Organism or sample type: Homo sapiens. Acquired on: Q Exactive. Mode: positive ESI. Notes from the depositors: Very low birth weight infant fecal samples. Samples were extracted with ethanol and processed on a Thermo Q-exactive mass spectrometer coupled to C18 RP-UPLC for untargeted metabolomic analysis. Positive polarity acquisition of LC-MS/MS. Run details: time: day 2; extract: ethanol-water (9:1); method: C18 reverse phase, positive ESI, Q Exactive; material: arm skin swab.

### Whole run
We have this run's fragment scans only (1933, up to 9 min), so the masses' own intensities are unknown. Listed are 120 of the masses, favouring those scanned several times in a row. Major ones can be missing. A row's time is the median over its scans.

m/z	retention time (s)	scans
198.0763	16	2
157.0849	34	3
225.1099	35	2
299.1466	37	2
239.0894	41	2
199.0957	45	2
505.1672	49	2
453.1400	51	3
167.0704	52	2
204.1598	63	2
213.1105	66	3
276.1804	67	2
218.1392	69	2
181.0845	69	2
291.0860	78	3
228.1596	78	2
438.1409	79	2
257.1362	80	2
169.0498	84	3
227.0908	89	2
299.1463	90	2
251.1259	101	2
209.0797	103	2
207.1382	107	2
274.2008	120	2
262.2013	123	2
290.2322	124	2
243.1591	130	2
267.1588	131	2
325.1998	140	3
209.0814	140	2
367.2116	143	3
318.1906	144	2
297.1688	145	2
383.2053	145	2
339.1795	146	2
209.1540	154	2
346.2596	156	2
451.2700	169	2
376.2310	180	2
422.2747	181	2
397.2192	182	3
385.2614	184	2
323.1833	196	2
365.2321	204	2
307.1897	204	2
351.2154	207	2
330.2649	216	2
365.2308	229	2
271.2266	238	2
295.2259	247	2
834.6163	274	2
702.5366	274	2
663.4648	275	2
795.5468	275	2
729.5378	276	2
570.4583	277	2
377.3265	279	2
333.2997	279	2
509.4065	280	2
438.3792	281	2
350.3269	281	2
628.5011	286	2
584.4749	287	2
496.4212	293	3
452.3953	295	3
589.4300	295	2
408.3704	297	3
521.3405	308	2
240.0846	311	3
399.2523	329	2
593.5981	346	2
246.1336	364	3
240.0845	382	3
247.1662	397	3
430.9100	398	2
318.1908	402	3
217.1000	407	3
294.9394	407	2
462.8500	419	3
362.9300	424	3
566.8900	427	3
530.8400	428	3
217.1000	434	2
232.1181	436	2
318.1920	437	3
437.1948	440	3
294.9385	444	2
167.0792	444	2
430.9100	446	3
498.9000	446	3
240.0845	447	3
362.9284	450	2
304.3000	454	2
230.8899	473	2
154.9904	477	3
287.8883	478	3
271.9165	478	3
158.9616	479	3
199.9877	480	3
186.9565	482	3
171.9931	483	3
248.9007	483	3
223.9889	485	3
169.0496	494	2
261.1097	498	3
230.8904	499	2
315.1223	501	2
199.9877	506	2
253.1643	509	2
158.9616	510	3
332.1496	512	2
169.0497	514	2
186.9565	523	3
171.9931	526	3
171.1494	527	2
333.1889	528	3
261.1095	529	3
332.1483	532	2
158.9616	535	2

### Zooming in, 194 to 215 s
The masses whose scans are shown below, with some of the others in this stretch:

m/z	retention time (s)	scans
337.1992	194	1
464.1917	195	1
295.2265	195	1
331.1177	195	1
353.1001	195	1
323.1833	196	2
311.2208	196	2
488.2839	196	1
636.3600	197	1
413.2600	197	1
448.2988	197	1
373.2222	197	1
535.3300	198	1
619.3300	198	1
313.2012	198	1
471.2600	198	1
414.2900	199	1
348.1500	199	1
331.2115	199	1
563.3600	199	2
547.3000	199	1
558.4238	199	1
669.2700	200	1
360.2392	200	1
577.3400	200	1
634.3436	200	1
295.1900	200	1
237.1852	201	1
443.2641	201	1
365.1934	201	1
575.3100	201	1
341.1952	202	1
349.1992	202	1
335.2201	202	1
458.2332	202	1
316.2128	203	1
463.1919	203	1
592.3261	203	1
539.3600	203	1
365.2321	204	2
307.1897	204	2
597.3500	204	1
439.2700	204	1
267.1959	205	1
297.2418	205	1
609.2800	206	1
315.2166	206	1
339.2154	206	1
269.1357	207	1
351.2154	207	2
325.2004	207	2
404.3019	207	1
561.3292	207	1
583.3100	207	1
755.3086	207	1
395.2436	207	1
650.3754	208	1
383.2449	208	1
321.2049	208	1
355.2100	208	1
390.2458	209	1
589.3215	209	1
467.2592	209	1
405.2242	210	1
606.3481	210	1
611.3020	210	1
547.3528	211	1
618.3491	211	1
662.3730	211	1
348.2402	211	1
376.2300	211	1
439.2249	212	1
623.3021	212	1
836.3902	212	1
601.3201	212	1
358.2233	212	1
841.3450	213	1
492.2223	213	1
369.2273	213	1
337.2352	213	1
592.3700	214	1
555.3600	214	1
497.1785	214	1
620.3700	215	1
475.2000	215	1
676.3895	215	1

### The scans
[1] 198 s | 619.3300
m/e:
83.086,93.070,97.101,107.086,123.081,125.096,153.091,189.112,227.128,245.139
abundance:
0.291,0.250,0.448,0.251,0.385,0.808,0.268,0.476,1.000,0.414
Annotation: Tentative composition C30H51O13+. This ion alone may not settle the call. Estimated probability 0.68.
Peak formulas, by exact mass:
83.086: C6H11+
93.070: C7H9+
97.101: C7H13+
107.086: C8H11+
153.091: C9H13O2+
189.112: C9H17O4+
227.128: C12H19O4+
245.139: C12H21O5+

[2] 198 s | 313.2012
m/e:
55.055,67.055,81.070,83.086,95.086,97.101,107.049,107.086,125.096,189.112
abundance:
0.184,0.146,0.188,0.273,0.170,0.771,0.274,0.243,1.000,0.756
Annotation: Tentative composition C17H29O5+. Estimated probability 0.88.
Peak formulas, by exact mass:
55.055: C4H7+
67.055: C5H7+
81.070: C6H9+
83.086: C6H11+
95.086: C7H11+
97.101: C7H13+
107.049: C7H7O+
107.086: C8H11+
189.112: C9H17O4+

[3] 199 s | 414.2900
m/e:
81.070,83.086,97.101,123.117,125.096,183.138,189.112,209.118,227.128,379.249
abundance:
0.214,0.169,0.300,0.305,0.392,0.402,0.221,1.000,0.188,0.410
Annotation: Low-mass fragments fit 123.117 C9H15+, 97.101 C7H13+, 83.086 C6H11+, 81.070 C6H9+.

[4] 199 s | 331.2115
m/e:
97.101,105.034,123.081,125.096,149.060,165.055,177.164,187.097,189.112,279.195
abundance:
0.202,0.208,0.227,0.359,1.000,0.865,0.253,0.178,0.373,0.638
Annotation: Likely formula C17H30O6 ([M+H]+, ion C17H31O6+). Estimated probability 0.74.
Peak formulas, by exact mass:
97.101: C7H13+
105.034: C7H5O+
149.060: C9H9O2+
165.055: C9H9O3+
177.164: C13H21+
187.097: C9H15O4+
189.112: C9H17O4+

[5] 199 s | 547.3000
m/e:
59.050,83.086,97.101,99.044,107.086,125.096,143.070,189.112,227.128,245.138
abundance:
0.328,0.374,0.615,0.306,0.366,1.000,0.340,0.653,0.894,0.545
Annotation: Low-mass fragments fit 107.086 C8H11+, 97.101 C7H13+, 83.086 C6H11+, 59.050 C3H7O+. Formula candidates: C29H43N2O8+ 0.08.

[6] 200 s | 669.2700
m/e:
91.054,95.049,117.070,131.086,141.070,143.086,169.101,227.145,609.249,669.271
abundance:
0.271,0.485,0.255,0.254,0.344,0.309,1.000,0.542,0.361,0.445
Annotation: Likely formula C30H46O15 ([M+Na]+, ion C30H46NaO15+). This ion alone may not settle the call. Estimated probability 0.80.
Peak formulas, by exact mass:
91.054: C7H7+
95.049: C6H7O+
117.070: C9H9+
131.086: C10H11+
141.070: C11H9+
143.086: C11H11+
169.101: C13H13+
669.271: C30H46NaO15+ precursor

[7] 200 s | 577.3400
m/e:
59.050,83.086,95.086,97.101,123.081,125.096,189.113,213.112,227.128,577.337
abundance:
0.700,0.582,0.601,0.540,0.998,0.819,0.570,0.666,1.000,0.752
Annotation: Tentative composition C32H49O9+. A better scan would help confirm this. Estimated probability 0.53.
Peak formulas, by exact mass:
59.050: C3H7O+
83.086: C6H11+
95.086: C7H11+
97.101: C7H13+
189.113: C9H17O4+
213.112: C11H17O4+
227.128: C12H19O4+
577.337: C32H49O9+ precursor

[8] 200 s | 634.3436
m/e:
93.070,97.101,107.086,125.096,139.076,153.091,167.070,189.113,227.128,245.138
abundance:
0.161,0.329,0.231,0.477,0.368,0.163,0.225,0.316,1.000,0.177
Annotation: Tentative composition C30H52NO13+. This ion alone may not settle the call. Estimated probability 0.62.
Peak formulas, by exact mass:
93.070: C7H9+
97.101: C7H13+
107.086: C8H11+
139.076: C8H11O2+
153.091: C9H13O2+
167.070: C9H11O3+
189.113: C9H17O4+
227.128: C12H19O4+
245.138: C12H21O5+

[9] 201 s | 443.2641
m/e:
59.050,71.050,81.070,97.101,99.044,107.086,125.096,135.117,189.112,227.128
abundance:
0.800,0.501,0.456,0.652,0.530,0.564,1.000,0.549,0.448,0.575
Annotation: Composition C23H39O8+; not identified further. Estimated probability 0.94.
Peak formulas, by exact mass:
59.050: C3H7O+
71.050: C4H7O+
81.070: C6H9+
97.101: C7H13+
99.044: C5H7O2+
107.086: C8H11+
135.117: C10H15+
189.112: C9H17O4+
227.128: C12H19O4+

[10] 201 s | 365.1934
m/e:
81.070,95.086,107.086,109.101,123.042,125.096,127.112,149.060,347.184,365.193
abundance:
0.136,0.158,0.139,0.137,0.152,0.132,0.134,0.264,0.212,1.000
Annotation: Tentative composition C18H30NaO6+. Estimated probability 0.66.
Peak formulas, by exact mass:
81.070: C6H9+
95.086: C7H11+
107.086: C8H11+
109.101: C8H13+
123.042: C5H8NaO2+
127.112: C8H15O+
149.060: C9H9O2+
347.184: C18H28NaO5+ loss of H2O
365.193: C18H30NaO6+ precursor

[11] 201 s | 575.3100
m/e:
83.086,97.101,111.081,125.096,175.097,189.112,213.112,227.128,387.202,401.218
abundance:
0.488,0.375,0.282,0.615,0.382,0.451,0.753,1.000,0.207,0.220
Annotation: Tentative composition C28H47O12+.
Peak formulas, by exact mass:
83.086: C6H11+
97.101: C7H13+
111.081: C7H11O+
175.097: C8H15O4+
189.112: C9H17O4+
213.112: C11H17O4+
227.128: C12H19O4+
387.202: C19H31O8+
401.218: C20H33O8+

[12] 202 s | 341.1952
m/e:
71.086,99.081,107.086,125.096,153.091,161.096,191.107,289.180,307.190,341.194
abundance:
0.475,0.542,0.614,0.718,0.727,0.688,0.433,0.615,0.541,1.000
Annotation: Tentative composition C18H29O6+. A better scan would help confirm this. Estimated probability 0.77.
Peak formulas, by exact mass:
71.086: C5H11+
99.081: C6H11O+
107.086: C8H11+
153.091: C9H13O2+
161.096: C11H13O+
191.107: C12H15O2+
341.194: C18H29O6+ precursor

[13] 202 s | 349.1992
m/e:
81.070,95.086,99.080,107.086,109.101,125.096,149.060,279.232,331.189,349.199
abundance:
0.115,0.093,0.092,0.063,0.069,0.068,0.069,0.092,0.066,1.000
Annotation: Likely formula C18H30O5 ([M+Na]+, ion C18H30NaO5+). Estimated probability 0.91.
Peak formulas, by exact mass:
81.070: C6H9+
95.086: C7H11+
99.080: C6H11O+
107.086: C8H11+
109.101: C8H13+
149.060: C9H9O2+
331.189: C18H28NaO4+ loss of H2O
349.199: C18H30NaO5+ precursor

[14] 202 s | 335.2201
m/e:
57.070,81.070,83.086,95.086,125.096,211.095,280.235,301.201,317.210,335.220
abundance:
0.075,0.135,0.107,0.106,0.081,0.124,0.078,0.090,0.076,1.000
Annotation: Neutral losses: H2O to 317.210. Low-mass fragments fit 95.086 C7H11+, 83.086 C6H11+, 81.070 C6H9+, 57.070 C4H9+.

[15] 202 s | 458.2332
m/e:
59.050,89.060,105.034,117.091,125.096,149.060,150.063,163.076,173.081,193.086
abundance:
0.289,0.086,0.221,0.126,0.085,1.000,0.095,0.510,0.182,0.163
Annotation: Formula candidates: C29H32NO4+ 0.70; C21H36N3O6S+ 0.08. If right, neutral C29H31NO4, [M+H]+. Under C29H32NO4+: peaks explained: 193.086 C11H13O3+, 173.081 C8H13O4+, 163.076 C10H11O2+, 149.060 C9H9O2+, 117.091 C6H13O2+, 105.034 C7H5O+, 59.050 C3H7O+.

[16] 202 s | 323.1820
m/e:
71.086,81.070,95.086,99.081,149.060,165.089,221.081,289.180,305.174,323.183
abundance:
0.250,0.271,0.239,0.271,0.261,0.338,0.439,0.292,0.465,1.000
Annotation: Tentative composition C16H28NaO5+. This ion alone may not settle the call. Estimated probability 0.82.
Peak formulas, by exact mass:
71.086: C5H11+
81.070: C6H9+
95.086: C7H11+
99.081: C6H11O+
149.060: C9H9O2+
165.089: C8H14NaO2+
305.174: C16H26NaO4+ loss of H2O
323.183: C16H28NaO5+ precursor

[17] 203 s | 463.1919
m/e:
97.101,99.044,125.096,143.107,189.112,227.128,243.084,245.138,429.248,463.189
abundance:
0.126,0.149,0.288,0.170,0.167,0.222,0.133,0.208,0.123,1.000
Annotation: Formula candidates: C19H31N2O11+ 0.55. If right, neutral C19H30N2O11, [M+H]+. Under C19H31N2O11+: peaks explained: 245.138 C12H21O5+, 243.084 C6H15N2O8+, 227.128 C12H19O4+, 189.112 C9H17O4+, 143.107 C8H15O2+, 99.044 C5H7O2+, 97.101 C7H13+.

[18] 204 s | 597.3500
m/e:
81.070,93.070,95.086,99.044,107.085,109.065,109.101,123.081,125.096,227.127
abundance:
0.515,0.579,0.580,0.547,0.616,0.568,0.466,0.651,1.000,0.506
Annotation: Low-mass fragments fit 109.101 C8H13+, 109.065 C7H9O+, 107.085 C8H11+, 99.044 C5H7O2+, 95.086 C7H11+, 93.070 C7H9+, 81.070 C6H9+.

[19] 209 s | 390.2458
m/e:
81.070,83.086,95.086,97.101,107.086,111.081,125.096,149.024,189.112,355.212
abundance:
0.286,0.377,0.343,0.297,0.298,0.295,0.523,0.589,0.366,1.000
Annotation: Low-mass fragments fit 107.086 C8H11+, 97.101 C7H13+, 95.086 C7H11+, 83.086 C6H11+, 81.070 C6H9+.

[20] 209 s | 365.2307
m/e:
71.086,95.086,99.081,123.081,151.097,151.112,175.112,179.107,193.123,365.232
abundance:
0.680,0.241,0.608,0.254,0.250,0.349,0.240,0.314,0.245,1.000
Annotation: Tentative composition C21H33O5+. A better scan would help confirm this. Estimated probability 0.90.
Peak formulas, by exact mass:
71.086: C5H11+
95.086: C7H11+
99.081: C6H11O+
151.097: C6H15O4+
151.112: C10H15O+
175.112: C12H15O+
179.107: C11H15O2+
193.123: C12H17O2+
365.232: C21H33O5+ precursor

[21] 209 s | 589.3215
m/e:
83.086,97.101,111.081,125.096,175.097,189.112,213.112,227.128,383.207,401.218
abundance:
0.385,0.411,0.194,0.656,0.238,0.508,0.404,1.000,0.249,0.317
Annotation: Tentative composition C29H49O12+.
Peak formulas, by exact mass:
83.086: C6H11+
97.101: C7H13+
111.081: C7H11O+
175.097: C8H15O4+
189.112: C9H17O4+
213.112: C11H17O4+
227.128: C12H19O4+
383.207: C20H31O7+
401.218: C20H33O8+

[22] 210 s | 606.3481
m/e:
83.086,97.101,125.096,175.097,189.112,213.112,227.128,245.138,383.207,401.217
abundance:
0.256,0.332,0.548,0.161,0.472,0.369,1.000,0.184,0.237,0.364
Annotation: Tentative composition C29H52NO12+.
Peak formulas, by exact mass:
83.086: C6H11+
97.101: C7H13+
175.097: C8H15O4+
189.112: C9H17O4+
213.112: C11H17O4+
227.128: C12H19O4+
245.138: C12H21O5+
383.207: C20H31O7+
401.217: C20H33O8+

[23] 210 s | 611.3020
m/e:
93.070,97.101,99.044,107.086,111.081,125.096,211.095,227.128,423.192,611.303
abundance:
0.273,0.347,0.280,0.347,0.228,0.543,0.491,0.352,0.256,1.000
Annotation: Tentative composition C29H48NaO12+.
Peak formulas, by exact mass:
93.070: C7H9+
97.101: C7H13+
99.044: C5H7O2+
107.086: C8H11+
111.081: C7H11O+
211.095: C9H16NaO4+
227.128: C12H19O4+
611.303: C29H48NaO12+ precursor

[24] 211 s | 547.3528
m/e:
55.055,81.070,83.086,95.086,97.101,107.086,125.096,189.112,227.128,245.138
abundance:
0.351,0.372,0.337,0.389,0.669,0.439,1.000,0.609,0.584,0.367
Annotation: Low-mass fragments fit 107.086 C8H11+, 97.101 C7H13+, 95.086 C7H11+, 83.086 C6H11+, 81.070 C6H9+, 55.055 C4H7+. Formula candidates: C27H52N2O7P+ 0.10.

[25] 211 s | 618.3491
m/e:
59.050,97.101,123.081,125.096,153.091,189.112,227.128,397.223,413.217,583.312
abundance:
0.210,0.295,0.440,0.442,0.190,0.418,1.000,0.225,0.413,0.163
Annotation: Neutral losses: H2O + NH3 to 583.312. Formula candidates: C30H52NO12+ 0.59. Under C30H52NO12+: assigned product ions: 583.312 C30H47O11+, 413.217 C21H33O8+, 397.223 C21H33O7+, 227.128 C12H19O4+, 189.112 C9H17O4+, 153.091 C9H13O2+, 97.101 C7H13+, 59.050 C3H7O+.

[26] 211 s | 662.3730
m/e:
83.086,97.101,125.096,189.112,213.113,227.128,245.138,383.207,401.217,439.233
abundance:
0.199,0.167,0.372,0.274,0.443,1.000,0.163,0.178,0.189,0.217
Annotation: Tentative composition C32H56NO13+. Estimated probability 0.78.
Peak formulas, by exact mass:
83.086: C6H11+
97.101: C7H13+
189.112: C9H17O4+
213.113: C11H17O4+
227.128: C12H19O4+
245.138: C12H21O5+
383.207: C20H31O7+
401.217: C20H33O8+
439.233: C23H35O8+

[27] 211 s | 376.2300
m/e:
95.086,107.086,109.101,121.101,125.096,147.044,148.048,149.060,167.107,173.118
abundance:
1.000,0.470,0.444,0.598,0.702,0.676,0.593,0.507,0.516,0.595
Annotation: Formula candidates: C16H35NNaO7+ 0.77. If right, neutral C16H35NO7, [M+Na]+. Under C16H35NNaO7+: assigned ions: 173.118 C9H17O3+, 167.107 C10H15O2+, 149.060 C9H9O2+, 147.044 C9H7O2+, 121.101 C9H13+, 109.101 C8H13+, 107.086 C8H11+, 95.086 C7H11+.

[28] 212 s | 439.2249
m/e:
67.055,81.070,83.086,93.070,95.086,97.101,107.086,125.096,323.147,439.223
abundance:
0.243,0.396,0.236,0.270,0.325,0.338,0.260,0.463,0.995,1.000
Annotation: Low-mass fragments fit 107.086 C8H11+, 97.101 C7H13+, 95.086 C7H11+, 93.070 C7H9+, 83.086 C6H11+, 81.070 C6H9+, 67.055 C5H7+.

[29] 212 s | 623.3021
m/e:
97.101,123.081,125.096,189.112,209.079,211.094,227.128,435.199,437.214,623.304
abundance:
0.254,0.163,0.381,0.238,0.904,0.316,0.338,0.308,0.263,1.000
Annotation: Tentative composition C30H48NaO12+. Estimated probability 0.58.
Peak formulas, by exact mass:
97.101: C7H13+
189.112: C9H17O4+
209.079: C9H14NaO4+
211.094: C9H16NaO4+
227.128: C12H19O4+
435.199: C21H32NaO8+
437.214: C21H34NaO8+
623.304: C30H48NaO12+ precursor

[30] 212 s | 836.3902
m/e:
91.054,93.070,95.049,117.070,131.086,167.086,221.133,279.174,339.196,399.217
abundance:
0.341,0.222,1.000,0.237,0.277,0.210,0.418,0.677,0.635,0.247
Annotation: Low-mass fragments fit 131.086 C10H11+, 117.070 C9H9+, 93.070 C7H9+, 91.054 C7H7+. Commonly read as 91.054 (benzyl or tropylium), though other structures fit.

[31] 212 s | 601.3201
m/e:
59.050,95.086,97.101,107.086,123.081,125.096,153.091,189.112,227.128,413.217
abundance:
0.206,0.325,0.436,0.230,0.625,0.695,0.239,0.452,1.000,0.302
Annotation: Likely formula C30H48O12 ([M+H]+, ion C30H49O12+). A better scan would help confirm this. Estimated probability 0.83.
Peak formulas, by exact mass:
59.050: C3H7O+
95.086: C7H11+
97.101: C7H13+
107.086: C8H11+
153.091: C9H13O2+
189.112: C9H17O4+
227.128: C12H19O4+
413.217: C21H33O8+

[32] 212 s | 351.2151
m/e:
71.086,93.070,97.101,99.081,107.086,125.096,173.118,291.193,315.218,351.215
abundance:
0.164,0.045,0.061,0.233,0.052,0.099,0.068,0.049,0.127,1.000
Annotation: Likely formula C18H32O5 ([M+Na]+, ion C18H32NaO5+). A better scan would help confirm this. Estimated probability 0.75.
Peak formulas, by exact mass:
71.086: C5H11+
93.070: C7H9+
97.101: C7H13+
99.081: C6H11O+
107.086: C8H11+
173.118: C9H17O3+
291.193: C16H28NaO3+ loss of C2H4O2
315.218: C17H31O5+ loss of CHNa
351.215: C18H32NaO5+ precursor

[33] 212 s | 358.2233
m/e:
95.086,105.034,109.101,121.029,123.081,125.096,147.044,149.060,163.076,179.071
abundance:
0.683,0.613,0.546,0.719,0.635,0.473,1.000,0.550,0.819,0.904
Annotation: Tentative composition C18H32NO6+. This ion alone may not settle the call. Estimated probability 0.55.
Peak formulas, by exact mass:
95.086: C7H11+
105.034: C7H5O+
109.101: C8H13+
121.029: C7H5O2+
147.044: C9H7O2+
149.060: C9H9O2+
163.076: C10H11O2+
179.071: C10H11O3+

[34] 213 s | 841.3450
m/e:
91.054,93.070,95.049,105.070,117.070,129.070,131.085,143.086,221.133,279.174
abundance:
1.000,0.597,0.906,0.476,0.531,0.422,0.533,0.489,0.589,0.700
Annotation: Low-mass fragments fit 143.086 C11H11+, 131.085 C10H11+, 129.070 C10H9+, 117.070 C9H9+, 105.070 C8H9+, 93.070 C7H9+, 91.054 C7H7+. Commonly read as 91.054 (benzyl or tropylium), though other structures fit.

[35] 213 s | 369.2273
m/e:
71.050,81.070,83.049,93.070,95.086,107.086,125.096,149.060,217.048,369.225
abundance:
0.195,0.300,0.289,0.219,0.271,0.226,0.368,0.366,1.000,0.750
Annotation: Tentative composition C18H34NaO6+. This ion alone may not settle the call. Estimated probability 0.77.
Peak formulas, by exact mass:
71.050: C4H7O+
81.070: C6H9+
83.049: C5H7O+
93.070: C7H9+
95.086: C7H11+
107.086: C8H11+
149.060: C9H9O2+
369.225: C18H34NaO6+ precursor

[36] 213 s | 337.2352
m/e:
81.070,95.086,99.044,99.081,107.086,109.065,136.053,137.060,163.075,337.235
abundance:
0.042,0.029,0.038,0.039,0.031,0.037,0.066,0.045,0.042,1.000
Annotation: Likely formula C18H34O4 ([M+Na]+, ion C18H34NaO4+). A better scan would help confirm this. Estimated probability 0.85.
Peak formulas, by exact mass:
81.070: C6H9+
95.086: C7H11+
99.044: C5H7O2+
99.081: C6H11O+
107.086: C8H11+
109.065: C7H9O+
137.060: C8H9O2+
337.235: C18H34NaO4+ precursor

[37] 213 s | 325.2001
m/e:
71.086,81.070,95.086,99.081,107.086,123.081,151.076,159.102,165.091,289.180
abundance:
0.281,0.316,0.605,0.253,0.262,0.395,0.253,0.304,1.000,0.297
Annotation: Tentative composition C18H29O5+. A better scan would help confirm this. Estimated probability 0.90.
Peak formulas, by exact mass:
71.086: C5H11+
81.070: C6H9+
95.086: C7H11+
99.081: C6H11O+
107.086: C8H11+
151.076: C9H11O2+
159.102: C8H15O3+
165.091: C10H13O2+
289.180: C18H25O3+ loss of 2 H2O

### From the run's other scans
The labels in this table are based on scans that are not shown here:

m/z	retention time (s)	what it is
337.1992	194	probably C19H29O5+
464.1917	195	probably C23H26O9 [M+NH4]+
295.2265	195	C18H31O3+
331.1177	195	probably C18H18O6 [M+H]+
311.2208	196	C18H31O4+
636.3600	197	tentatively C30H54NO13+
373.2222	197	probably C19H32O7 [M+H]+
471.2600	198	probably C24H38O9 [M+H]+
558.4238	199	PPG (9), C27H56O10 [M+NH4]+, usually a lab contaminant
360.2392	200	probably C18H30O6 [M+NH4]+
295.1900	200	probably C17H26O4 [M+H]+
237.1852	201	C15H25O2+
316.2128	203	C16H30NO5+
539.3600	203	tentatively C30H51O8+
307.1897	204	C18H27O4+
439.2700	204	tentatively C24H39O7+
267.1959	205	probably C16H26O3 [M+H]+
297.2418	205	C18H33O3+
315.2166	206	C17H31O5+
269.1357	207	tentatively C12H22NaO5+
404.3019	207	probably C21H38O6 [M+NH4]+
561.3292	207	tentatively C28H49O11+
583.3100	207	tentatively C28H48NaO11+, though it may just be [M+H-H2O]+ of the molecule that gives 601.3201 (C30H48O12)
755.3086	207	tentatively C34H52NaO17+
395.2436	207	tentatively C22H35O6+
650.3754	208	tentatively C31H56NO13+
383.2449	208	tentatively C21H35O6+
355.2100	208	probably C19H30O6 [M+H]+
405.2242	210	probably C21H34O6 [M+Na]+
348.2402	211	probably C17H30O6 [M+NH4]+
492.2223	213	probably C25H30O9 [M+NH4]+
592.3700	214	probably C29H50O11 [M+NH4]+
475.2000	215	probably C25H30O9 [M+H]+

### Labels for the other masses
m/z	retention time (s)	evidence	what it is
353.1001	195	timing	probably [M+Na]+ of the molecule that gives 331.1177 (C18H18O6)
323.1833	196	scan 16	tentatively C16H28NaO5+
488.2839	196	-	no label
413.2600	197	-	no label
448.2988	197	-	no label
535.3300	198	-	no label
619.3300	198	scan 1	tentatively C30H51O13+
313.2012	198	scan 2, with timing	probably [M+H-H2O]+ of the molecule that gives 331.2115 (C17H30O6)
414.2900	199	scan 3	no label
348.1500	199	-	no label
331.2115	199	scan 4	probably C17H30O6 [M+H]+
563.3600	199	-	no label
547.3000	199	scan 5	no label
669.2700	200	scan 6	probably C30H46O15 [M+Na]+
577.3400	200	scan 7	tentatively C32H49O9+
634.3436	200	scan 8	tentatively C30H52NO13+
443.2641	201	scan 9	C23H39O8+
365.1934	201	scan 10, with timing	probably [M+Na]+ of the molecule that gives 360.2392 (C18H30O6)
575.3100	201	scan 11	tentatively C28H47O12+
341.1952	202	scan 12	tentatively C18H29O6+
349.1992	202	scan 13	probably C18H30O5 [M+Na]+
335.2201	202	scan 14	no label
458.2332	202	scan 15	no label
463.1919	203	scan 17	no label
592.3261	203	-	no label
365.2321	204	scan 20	tentatively C21H33O5+
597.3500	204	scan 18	no label
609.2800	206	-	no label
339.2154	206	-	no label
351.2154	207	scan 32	probably C18H32O5 [M+Na]+
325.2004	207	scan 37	tentatively C18H29O5+
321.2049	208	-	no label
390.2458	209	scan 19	no label
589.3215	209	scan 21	tentatively C29H49O12+
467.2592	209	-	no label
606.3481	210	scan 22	tentatively C29H52NO12+
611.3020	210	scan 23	tentatively C29H48NaO12+
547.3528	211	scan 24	no label
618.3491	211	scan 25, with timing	probably [M+NH4]+ of the molecule that gives 601.3201 (C30H48O12)
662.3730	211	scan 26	tentatively C32H56NO13+
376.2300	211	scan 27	no label
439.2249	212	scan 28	no label
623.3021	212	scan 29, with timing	probably [M+Na]+ of the molecule that gives 601.3201 (C30H48O12)
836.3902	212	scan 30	no label
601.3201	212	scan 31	probably C30H48O12 [M+H]+
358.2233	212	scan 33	tentatively C18H32NO6+
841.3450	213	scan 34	no label
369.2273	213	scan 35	tentatively C18H34NaO6+
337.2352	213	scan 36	probably C18H34O4 [M+Na]+
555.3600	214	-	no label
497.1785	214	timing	probably [M+Na]+ of the molecule that gives 492.2223 (C25H30O9)
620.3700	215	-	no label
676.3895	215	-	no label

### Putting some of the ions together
- At 195 s, 2 masses probably come from one molecule, C18H18O6: 331.1177 [M+H]+ and 353.1001 [M+Na]+.
- At 199 s, 2 masses probably come from one molecule, C17H30O6: 331.2115 [M+H]+ and 313.2012 [M+H-H2O]+.
- At 200 s, 2 masses probably come from one molecule, C18H30O6: 360.2392 [M+NH4]+ and 365.1934 [M+Na]+.
- At 212 s, 3 masses probably come from one molecule, C30H48O12: 601.3201 [M+H]+, 623.3021 [M+Na]+ and 618.3491 [M+NH4]+.
- At 213 s, 2 masses probably come from one molecule, C25H30O9: 492.2223 [M+NH4]+ and 497.1785 [M+Na]+.